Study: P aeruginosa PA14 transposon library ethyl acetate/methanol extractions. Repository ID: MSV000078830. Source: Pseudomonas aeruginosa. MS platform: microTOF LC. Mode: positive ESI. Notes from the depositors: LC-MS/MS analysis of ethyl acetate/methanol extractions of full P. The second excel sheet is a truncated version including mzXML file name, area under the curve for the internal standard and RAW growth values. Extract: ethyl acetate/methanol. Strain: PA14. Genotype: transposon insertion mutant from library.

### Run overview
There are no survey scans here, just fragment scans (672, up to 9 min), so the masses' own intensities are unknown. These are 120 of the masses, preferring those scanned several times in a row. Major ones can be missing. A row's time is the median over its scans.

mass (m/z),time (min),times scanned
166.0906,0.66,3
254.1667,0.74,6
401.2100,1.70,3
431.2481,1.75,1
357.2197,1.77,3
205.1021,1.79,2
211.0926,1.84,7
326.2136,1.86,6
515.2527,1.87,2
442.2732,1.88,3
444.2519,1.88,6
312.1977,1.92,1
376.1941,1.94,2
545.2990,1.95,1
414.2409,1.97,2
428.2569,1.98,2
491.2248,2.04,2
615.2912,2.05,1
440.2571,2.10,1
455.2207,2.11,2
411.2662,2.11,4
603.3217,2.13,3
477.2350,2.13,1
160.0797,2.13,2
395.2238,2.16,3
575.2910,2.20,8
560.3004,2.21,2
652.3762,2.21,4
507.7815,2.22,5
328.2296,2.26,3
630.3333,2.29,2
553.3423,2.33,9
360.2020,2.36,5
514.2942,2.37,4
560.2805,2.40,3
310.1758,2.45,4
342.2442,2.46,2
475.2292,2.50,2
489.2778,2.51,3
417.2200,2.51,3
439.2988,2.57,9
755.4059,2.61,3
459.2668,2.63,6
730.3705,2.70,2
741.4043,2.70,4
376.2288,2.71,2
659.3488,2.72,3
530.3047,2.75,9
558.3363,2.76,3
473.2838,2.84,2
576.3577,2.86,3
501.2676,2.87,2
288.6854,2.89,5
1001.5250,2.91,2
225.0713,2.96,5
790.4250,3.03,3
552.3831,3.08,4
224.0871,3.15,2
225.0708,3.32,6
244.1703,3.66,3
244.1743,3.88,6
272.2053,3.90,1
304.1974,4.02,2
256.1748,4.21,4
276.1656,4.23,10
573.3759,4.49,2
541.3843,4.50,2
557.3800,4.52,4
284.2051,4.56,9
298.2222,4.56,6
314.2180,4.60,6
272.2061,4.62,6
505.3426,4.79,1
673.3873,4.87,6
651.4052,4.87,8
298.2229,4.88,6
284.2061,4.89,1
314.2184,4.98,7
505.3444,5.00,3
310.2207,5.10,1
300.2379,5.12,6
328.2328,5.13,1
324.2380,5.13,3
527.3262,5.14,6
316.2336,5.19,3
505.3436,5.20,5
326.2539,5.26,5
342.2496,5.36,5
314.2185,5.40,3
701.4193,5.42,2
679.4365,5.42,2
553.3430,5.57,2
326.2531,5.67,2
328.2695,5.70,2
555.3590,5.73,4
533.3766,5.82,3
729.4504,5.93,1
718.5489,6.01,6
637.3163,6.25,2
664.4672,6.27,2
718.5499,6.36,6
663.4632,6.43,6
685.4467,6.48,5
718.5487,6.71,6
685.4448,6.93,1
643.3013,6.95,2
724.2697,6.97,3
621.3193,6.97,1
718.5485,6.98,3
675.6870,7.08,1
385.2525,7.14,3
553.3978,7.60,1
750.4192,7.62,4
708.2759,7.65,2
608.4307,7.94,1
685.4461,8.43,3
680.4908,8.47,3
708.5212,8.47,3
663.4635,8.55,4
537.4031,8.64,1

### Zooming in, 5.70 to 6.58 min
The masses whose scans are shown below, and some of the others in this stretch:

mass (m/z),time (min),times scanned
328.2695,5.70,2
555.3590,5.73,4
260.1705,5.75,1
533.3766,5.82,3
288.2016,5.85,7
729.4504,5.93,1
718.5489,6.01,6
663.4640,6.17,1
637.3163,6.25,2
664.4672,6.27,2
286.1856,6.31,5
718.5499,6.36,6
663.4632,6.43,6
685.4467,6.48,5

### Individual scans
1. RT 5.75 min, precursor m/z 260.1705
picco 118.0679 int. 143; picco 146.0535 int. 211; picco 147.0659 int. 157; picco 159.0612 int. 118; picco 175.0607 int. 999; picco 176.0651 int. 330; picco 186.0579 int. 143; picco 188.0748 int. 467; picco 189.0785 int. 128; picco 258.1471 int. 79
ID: Reads as calcium adduct ion (CaC15H26N+). This scan alone may not settle the call. (p = 0.79)

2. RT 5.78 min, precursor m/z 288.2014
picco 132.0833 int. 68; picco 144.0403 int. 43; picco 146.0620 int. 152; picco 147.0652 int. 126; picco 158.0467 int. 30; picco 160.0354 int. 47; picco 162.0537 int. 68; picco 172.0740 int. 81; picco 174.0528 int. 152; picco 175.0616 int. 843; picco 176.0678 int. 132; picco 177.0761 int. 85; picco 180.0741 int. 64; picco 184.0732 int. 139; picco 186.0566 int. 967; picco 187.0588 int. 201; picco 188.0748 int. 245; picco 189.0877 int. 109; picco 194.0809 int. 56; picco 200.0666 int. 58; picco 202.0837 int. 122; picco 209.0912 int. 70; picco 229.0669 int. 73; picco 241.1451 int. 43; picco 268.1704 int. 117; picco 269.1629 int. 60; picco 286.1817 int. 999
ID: Reads as calcium adduct ion (CaC17H30N+). (p = 0.56)

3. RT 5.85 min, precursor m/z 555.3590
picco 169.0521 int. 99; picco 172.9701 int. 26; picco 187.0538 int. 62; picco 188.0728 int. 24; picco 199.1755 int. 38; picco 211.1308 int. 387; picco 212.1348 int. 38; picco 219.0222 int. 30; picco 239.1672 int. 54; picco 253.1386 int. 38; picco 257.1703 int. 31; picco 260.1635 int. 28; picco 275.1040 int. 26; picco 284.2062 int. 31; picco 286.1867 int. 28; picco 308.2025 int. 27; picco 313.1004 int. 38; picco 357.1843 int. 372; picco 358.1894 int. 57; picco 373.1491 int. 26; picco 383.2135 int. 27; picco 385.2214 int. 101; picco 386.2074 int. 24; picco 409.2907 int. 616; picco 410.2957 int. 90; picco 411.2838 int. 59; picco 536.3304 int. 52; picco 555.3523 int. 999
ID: Tentatively CCCCCCCCCC(CC(=O)O)OC(=O)CC(CCCCCCC)OC1OC(C)C(O)C(O)C1O or a related isomer (C28H52O9, [M+Na]+). (p = 0.51).
Peaks:
- m/z 253.1386 C12H22NaO4+
- m/z 257.1703 C12H26NaO4+
- m/z 357.1843 C16H30NaO7+ (C12H22O2 lost)
- m/z 373.1491 C15H26NaO9+ (C13H26 lost)
- m/z 409.2907 C22H42NaO5+ (C6H10O4 lost)
- m/z 555.3523 precursor
Possible structures for C28H52O9 [M+Na]+ (probability):
- CCCCCCCCCC(CC(=O)O)OC(=O)CC(CCCCCCC)OC1OC(C)C(O)C(O)C1O 41%
- CCCCCCCCCC(CC(=O)OC(CCCCCCC)CC(=O)O)OC1OC(C)C(O)C(O)C1O 14%
- other 45%

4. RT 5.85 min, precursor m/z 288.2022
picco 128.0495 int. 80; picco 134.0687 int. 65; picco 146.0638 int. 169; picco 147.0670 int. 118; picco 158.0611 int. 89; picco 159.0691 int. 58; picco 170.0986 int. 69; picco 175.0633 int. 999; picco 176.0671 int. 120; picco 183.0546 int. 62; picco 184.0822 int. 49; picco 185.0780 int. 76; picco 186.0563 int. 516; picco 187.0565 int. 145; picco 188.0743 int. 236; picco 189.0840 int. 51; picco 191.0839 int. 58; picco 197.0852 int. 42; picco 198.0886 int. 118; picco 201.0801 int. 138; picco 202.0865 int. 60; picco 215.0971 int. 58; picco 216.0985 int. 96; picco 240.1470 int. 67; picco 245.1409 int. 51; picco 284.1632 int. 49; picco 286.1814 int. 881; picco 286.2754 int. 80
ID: Reads as calcium adduct ion (CaC17H30N+). (p = 0.56)

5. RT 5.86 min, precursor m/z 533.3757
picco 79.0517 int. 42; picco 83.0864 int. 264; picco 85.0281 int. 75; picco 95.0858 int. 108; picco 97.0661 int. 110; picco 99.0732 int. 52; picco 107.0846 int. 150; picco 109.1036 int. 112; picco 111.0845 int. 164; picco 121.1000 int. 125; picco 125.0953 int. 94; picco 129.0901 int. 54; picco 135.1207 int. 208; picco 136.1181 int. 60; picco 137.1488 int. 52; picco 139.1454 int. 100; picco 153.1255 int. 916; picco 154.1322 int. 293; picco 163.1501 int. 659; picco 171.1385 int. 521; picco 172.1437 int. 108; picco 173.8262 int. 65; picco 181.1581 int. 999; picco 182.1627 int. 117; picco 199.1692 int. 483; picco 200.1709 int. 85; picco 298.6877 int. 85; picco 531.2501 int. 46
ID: Tentatively CCCCCCCCCC(CC(=O)OC(CCCCCCC)CC(=O)O)OC1OC(C)C(O)C(O)C1O or a related isomer (C28H52O9, [M+H]+). (p = 0.52). Class: Fatty Acyls.
Peaks:
- m/z 83.0864 C6H11+
- m/z 85.0281 C4H5O2+
- m/z 95.0858 C7H11+
- m/z 97.0661 C6H9O+
- m/z 107.0846 C8H11+
- m/z 121.1000 C9H13+
- m/z 125.0953 C8H13O+
- m/z 129.0901 C7H13O2+
- m/z 153.1255 C10H17O+
- m/z 171.1385 C10H19O2+
- m/z 181.1581 C12H21O+
- m/z 199.1692 C12H23O2+
Possible structures for C28H52O9 [M+H]+ (probability):
- CCCCCCCCCC(CC(=O)OC(CCCCCCC)CC(=O)O)OC1OC(C)C(O)C(O)C1O 26%
- CCCCCCCCCC(CC(=O)O)OC(=O)CC(CCCCCCC)OC1OC(C)C(O)C(O)C1O 18%
- other 56%

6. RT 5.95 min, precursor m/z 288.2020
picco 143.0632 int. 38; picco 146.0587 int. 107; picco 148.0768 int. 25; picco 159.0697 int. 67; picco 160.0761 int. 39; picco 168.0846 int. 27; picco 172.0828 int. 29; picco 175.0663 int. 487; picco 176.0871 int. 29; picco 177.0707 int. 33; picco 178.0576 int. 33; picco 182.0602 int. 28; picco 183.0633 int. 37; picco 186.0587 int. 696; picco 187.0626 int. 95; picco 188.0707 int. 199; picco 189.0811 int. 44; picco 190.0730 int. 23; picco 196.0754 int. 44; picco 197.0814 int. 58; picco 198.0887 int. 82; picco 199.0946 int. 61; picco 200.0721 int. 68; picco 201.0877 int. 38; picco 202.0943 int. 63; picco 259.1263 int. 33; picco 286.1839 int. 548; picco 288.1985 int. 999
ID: Reads as magnesium adduct ion (MgC14H29N2ONa+). (p = 0.58)

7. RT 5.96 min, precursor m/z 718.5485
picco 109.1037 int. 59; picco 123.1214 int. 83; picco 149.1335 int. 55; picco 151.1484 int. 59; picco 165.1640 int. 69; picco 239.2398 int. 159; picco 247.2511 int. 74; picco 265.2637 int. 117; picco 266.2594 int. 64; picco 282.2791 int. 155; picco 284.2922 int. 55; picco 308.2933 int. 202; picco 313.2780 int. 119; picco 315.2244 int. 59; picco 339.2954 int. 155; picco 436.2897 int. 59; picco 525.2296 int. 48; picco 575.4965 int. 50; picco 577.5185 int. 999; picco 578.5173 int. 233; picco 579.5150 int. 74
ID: Best ion formula, uncertain: C39H77NO8P+. This scan alone may not settle the call. (p = 0.74).
Peaks:
- m/z 149.1335 C11H17+
- m/z 151.1484 C11H19+
- m/z 165.1640 C12H21+
- m/z 282.2791 C18H36NO+
- m/z 284.2922 C18H38NO+
- m/z 308.2933 C20H38NO+
- m/z 577.5185 C37H69O4+ (C2H8NO4P lost)
- m/z 578.5173 C36H68NO4+ (C3H9O4P lost)
- m/z 579.5150 C33H72O5P+ (C6H5NO3 lost)

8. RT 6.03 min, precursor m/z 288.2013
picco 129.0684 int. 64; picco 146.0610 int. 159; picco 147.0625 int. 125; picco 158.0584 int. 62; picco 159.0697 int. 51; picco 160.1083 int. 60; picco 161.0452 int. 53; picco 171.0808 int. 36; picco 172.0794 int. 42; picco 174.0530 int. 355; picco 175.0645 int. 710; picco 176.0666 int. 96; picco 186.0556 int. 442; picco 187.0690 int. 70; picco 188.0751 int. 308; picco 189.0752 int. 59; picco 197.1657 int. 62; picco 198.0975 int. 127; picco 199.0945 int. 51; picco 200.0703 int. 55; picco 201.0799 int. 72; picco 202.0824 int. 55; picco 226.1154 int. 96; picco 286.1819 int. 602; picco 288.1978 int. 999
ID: Reads as calcium adduct ion (CaC17H30N+). (p = 0.56)

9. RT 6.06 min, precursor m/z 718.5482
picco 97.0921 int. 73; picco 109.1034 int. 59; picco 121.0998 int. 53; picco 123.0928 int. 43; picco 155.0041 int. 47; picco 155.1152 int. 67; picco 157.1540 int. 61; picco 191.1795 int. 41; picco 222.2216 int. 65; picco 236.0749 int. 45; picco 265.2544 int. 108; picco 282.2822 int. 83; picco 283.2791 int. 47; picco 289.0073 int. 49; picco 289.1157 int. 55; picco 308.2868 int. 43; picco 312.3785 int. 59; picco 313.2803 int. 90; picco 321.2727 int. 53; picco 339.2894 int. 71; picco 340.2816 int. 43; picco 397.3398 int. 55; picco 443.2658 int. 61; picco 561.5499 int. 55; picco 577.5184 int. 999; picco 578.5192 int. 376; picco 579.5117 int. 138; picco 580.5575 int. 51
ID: Best ion formula, uncertain: C39H77NO8P+. This scan alone may not settle the call. (p = 0.86).
Peaks:
- m/z 121.0998 C9H13+
- m/z 191.1795 C14H23+
- m/z 222.2216 C15H28N+
- m/z 265.2544 C18H33O+
- m/z 282.2822 C18H36NO+
- m/z 339.2894 C21H39O3+
- m/z 340.2816 C20H38NO3+
- m/z 577.5184 C37H69O4+ (C2H8NO4P lost)
- m/z 579.5117 C33H72O5P+ (C6H5NO3 lost)

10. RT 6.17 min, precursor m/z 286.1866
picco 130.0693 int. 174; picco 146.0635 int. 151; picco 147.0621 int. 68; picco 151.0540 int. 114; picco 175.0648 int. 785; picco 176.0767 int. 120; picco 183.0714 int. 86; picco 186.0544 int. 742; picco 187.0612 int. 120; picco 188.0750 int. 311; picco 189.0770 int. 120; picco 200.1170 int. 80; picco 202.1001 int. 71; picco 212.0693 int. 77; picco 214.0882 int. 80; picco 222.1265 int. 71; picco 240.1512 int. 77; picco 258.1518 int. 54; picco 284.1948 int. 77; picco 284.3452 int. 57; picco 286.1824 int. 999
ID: Reads as calcium adduct ion (CaC17H28N+). This scan alone may not settle the call. (p = 0.67)

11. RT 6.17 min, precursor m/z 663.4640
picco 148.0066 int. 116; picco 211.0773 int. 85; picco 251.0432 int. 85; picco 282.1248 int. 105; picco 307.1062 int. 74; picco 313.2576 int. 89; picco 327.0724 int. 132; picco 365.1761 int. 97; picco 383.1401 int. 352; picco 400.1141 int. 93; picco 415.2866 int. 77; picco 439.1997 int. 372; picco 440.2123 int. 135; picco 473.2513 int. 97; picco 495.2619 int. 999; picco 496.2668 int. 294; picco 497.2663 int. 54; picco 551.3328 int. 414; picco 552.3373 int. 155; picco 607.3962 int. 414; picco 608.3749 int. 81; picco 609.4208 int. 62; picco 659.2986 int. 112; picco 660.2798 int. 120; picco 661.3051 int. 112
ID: [M+H]+ of C42H63O4P, probably Tris(2,4-di-tert-butylphenyl)phosphate, CC(C)(C)c1ccc(OP(=O)(Oc2ccc(C(C)(C)C)cc2C(C)(C)C)Oc2ccc(C(C)(C)C)cc2C(C)(C)C)c(C(C)(C)C)c1. (p = 0.80).
Peaks:
- m/z 307.1062 C16H20O4P+
- m/z 383.1401 C22H24O4P+
- m/z 439.1997 C26H32O4P+
- m/z 495.2619 C30H40O4P+ (C12H24 lost)
- m/z 551.3328 C34H48O4P+ (C8H16 lost)
- m/z 607.3962 C38H56O4P+ (C4H8 lost)
Possible structures for C42H63O4P [M+H]+ (probability):
- Tris(2,4-di-tert-butylphenyl)phosphate, CC(C)(C)c1ccc(OP(=O)(Oc2ccc(C(C)(C)C)cc2C(C)(C)C)Oc2ccc(C(C)(C)C)cc2C(C)(C)C)c(C(C)(C)C)c1 80%
- other 20%

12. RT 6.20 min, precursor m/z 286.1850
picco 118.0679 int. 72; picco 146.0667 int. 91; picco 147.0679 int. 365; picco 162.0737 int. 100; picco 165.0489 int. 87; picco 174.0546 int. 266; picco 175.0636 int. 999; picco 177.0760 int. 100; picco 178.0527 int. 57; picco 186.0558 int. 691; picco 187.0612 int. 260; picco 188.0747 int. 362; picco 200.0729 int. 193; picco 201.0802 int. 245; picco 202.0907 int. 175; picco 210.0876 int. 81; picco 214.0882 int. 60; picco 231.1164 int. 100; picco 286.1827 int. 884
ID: C18H24NO2+; most likely C18H23NO2 as [M+H]+. No structure assigned. (p = 0.72).
Peaks:
- m/z 174.0546 C10H8NO2+ (C8H16 lost)
- m/z 186.0558 C11H8NO2+ (C7H16 lost)
- m/z 200.0729 C12H10NO2+ (C6H14 lost)
- m/z 214.0882 C13H12NO2+ (C5H12 lost)
- m/z 286.1827 precursor
Possible structures for C18H23NO2 [M+H]+ (probability):
- 1-hydroxy-2-(non-1-en-1-yl)quinolin-4-one, CCCCCCCC=Cc1cc(=O)c2ccccc2n1O 23%
- other 77%

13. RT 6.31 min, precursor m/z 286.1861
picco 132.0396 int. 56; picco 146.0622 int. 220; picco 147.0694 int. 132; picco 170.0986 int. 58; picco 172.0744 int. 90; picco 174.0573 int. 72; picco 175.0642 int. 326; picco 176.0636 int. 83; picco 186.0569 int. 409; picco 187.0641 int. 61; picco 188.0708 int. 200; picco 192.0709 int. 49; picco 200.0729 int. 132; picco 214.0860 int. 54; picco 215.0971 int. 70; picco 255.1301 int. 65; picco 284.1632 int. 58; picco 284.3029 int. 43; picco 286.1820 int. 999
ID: Reads as calcium adduct ion (CaC17H28N+). (p = 0.81)

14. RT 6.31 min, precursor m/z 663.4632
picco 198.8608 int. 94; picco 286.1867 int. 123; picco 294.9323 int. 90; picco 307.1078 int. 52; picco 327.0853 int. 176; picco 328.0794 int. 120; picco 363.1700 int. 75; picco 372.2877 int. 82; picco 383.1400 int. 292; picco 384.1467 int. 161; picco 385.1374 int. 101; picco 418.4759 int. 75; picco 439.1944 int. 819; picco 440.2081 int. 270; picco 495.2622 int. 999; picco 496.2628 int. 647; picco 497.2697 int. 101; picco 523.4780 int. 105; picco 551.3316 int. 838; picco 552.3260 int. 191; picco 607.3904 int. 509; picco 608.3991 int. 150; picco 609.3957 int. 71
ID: [M+H]+ of C42H63O4P, probably Tris(2,4-di-tert-butylphenyl)phosphate, CC(C)(C)c1ccc(OP(=O)(Oc2ccc(C(C)(C)C)cc2C(C)(C)C)Oc2ccc(C(C)(C)C)cc2C(C)(C)C)c(C(C)(C)C)c1. (p = 0.82).
Peaks:
- m/z 307.1078 C16H20O4P+
- m/z 383.1400 C22H24O4P+
- m/z 495.2622 C30H40O4P+ (C12H24 lost)
- m/z 551.3316 C34H48O4P+ (C8H16 lost)
- m/z 607.3904 C38H56O4P+ (C4H8 lost)
Possible structures for C42H63O4P [M+H]+ (probability):
- Tris(2,4-di-tert-butylphenyl)phosphate, CC(C)(C)c1ccc(OP(=O)(Oc2ccc(C(C)(C)C)cc2C(C)(C)C)Oc2ccc(C(C)(C)C)cc2C(C)(C)C)c(C(C)(C)C)c1 82%
- other 18%

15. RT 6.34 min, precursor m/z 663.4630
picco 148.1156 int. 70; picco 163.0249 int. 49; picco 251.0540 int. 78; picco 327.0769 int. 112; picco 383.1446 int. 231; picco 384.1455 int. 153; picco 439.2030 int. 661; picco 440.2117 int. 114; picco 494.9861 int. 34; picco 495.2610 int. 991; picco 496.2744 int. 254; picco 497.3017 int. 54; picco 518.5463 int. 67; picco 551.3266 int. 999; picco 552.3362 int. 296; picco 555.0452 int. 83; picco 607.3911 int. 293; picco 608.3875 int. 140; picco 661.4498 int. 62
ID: [M+H]+ of C42H63O4P, probably Tris(2,4-di-tert-butylphenyl)phosphate, CC(C)(C)c1ccc(OP(=O)(Oc2ccc(C(C)(C)C)cc2C(C)(C)C)Oc2ccc(C(C)(C)C)cc2C(C)(C)C)c(C(C)(C)C)c1. (p = 0.83).
Peaks:
- m/z 383.1446 C22H24O4P+
- m/z 439.2030 C26H32O4P+
- m/z 495.2610 C30H40O4P+ (C12H24 lost)
- m/z 551.3266 C34H48O4P+ (C8H16 lost)
- m/z 607.3911 C38H56O4P+ (C4H8 lost)
Possible structures for C42H63O4P [M+H]+ (probability):
- Tris(2,4-di-tert-butylphenyl)phosphate, CC(C)(C)c1ccc(OP(=O)(Oc2ccc(C(C)(C)C)cc2C(C)(C)C)Oc2ccc(C(C)(C)C)cc2C(C)(C)C)c(C(C)(C)C)c1 83%
- other 17%

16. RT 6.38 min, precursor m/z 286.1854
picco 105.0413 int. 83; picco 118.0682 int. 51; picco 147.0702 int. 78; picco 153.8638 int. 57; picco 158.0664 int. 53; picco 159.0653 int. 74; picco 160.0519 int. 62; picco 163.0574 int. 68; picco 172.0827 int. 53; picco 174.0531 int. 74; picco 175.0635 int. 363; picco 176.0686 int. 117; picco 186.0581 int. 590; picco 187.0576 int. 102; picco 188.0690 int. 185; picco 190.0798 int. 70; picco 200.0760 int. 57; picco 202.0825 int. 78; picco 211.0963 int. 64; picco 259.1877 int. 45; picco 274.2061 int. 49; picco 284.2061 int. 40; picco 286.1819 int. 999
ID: Reads as calcium adduct ion (CaC15H29NNa+). This scan alone may not settle the call. (p = 0.69)

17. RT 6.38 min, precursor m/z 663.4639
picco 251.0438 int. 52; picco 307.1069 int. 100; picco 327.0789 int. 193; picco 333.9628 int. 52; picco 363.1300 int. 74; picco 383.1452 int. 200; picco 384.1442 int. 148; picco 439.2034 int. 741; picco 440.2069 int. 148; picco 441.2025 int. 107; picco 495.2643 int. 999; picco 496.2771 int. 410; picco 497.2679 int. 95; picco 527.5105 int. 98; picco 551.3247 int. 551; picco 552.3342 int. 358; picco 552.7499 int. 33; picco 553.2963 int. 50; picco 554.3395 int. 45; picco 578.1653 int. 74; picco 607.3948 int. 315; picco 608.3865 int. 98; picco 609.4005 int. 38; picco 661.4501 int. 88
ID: [M+H]+ of C42H63O4P, probably Tris(2,4-di-tert-butylphenyl)phosphate, CC(C)(C)c1ccc(OP(=O)(Oc2ccc(C(C)(C)C)cc2C(C)(C)C)Oc2ccc(C(C)(C)C)cc2C(C)(C)C)c(C(C)(C)C)c1. (p = 0.81).
Peaks:
- m/z 251.0438 C12H12O4P+
- m/z 307.1069 C16H20O4P+
- m/z 439.2034 C26H32O4P+
- m/z 495.2643 C30H40O4P+ (C12H24 lost)
- m/z 551.3247 C34H48O4P+ (C8H16 lost)
- m/z 607.3948 C38H56O4P+ (C4H8 lost)
Possible structures for C42H63O4P [M+H]+ (probability):
- Tris(2,4-di-tert-butylphenyl)phosphate, CC(C)(C)c1ccc(OP(=O)(Oc2ccc(C(C)(C)C)cc2C(C)(C)C)Oc2ccc(C(C)(C)C)cc2C(C)(C)C)c(C(C)(C)C)c1 81%
- other 19%

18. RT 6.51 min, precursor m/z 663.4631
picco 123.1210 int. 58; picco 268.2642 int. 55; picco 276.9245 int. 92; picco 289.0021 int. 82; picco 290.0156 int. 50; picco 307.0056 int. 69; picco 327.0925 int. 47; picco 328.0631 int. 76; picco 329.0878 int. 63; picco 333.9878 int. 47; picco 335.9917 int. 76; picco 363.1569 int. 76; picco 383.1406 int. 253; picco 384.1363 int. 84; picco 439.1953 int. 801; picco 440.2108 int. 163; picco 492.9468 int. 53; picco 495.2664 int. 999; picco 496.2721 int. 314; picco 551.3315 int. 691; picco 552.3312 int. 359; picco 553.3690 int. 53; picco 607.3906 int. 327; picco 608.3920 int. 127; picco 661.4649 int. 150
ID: [M+H]+ of C42H63O4P, probably Tris(2,4-di-tert-butylphenyl)phosphate, CC(C)(C)c1ccc(OP(=O)(Oc2ccc(C(C)(C)C)cc2C(C)(C)C)Oc2ccc(C(C)(C)C)cc2C(C)(C)C)c(C(C)(C)C)c1. (p = 0.82).
Peaks:
- m/z 383.1406 C22H24O4P+
- m/z 495.2664 C30H40O4P+ (C12H24 lost)
- m/z 551.3315 C34H48O4P+ (C8H16 lost)
- m/z 607.3906 C38H56O4P+ (C4H8 lost)
Possible structures for C42H63O4P [M+H]+ (probability):
- Tris(2,4-di-tert-butylphenyl)phosphate, CC(C)(C)c1ccc(OP(=O)(Oc2ccc(C(C)(C)C)cc2C(C)(C)C)Oc2ccc(C(C)(C)C)cc2C(C)(C)C)c(C(C)(C)C)c1 82%
- other 18%

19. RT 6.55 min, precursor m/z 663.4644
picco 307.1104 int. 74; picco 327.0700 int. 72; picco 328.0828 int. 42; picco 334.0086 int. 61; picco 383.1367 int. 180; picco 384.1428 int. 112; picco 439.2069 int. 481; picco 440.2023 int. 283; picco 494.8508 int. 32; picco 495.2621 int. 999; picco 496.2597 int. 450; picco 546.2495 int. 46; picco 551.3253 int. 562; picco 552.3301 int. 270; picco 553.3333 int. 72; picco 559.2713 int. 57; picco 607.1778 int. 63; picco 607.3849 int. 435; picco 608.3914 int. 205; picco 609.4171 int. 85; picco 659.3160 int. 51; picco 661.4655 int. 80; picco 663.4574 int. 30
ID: [M+H]+ of C42H63O4P, probably Tris(2,4-di-tert-butylphenyl)phosphate, CC(C)(C)c1ccc(OP(=O)(Oc2ccc(C(C)(C)C)cc2C(C)(C)C)Oc2ccc(C(C)(C)C)cc2C(C)(C)C)c(C(C)(C)C)c1. (p = 0.83).
Peaks:
- m/z 383.1367 C22H24O4P+
- m/z 439.2069 C26H32O4P+
- m/z 495.2621 C30H40O4P+ (C12H24 lost)
- m/z 551.3253 C34H48O4P+ (C8H16 lost)
- m/z 607.3849 C38H56O4P+ (C4H8 lost)
- m/z 663.4574 precursor
Possible structures for C42H63O4P [M+H]+ (probability):
- Tris(2,4-di-tert-butylphenyl)phosphate, CC(C)(C)c1ccc(OP(=O)(Oc2ccc(C(C)(C)C)cc2C(C)(C)C)Oc2ccc(C(C)(C)C)cc2C(C)(C)C)c(C(C)(C)C)c1 83%
- other 17%

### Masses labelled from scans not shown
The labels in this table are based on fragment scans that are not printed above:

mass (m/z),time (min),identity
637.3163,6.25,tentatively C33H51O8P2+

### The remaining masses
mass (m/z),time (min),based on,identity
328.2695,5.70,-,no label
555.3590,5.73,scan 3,"tentatively CCCCCCCCCC(CC(=O)O)OC(=O)CC(CCCCCCC)OC1OC(C)C(O)C(O)C1O or an isomer, C28H52O9 [M+Na]+"
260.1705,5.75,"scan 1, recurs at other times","probably a calcium adduct ion (perhaps background, or a peak's tail)"
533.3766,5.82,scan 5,"tentatively CCCCCCCCCC(CC(=O)OC(CCCCCCC)CC(=O)O)OC1OC(C)C(O)C(O)C1O or an isomer, C28H52O9 [M+H]+"
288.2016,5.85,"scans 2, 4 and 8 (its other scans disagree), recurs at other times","probably a calcium adduct ion (perhaps background, or a peak's tail)"
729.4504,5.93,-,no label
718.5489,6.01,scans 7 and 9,tentatively C39H77NO8P+
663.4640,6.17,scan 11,"likely Tris(2,4-di-tert-butylphenyl)phosphate, C42H63O4P [M+H]+, usually a lab contaminant"
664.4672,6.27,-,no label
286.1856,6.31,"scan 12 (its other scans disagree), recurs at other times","probably C18H23NO2 [M+H]+ (perhaps background, or a peak's tail)"
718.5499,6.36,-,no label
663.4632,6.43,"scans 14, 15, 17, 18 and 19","likely Tris(2,4-di-tert-butylphenyl)phosphate, C42H63O4P [M+H]+, usually a lab contaminant"
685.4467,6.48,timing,"probably [M+Na]+ of the molecule that gives 663.4632 (likely Tris(2,4-di-tert-butylphenyl)phosphate), usually a lab contaminant"

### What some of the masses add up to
- At 6.43 min, 2 masses probably come from one molecule, likely Tris(2,4-di-tert-butylphenyl)phosphate (C42H63O4P), usually a lab contaminant: 663.4632 [M+H]+ and 685.4467 [M+Na]+.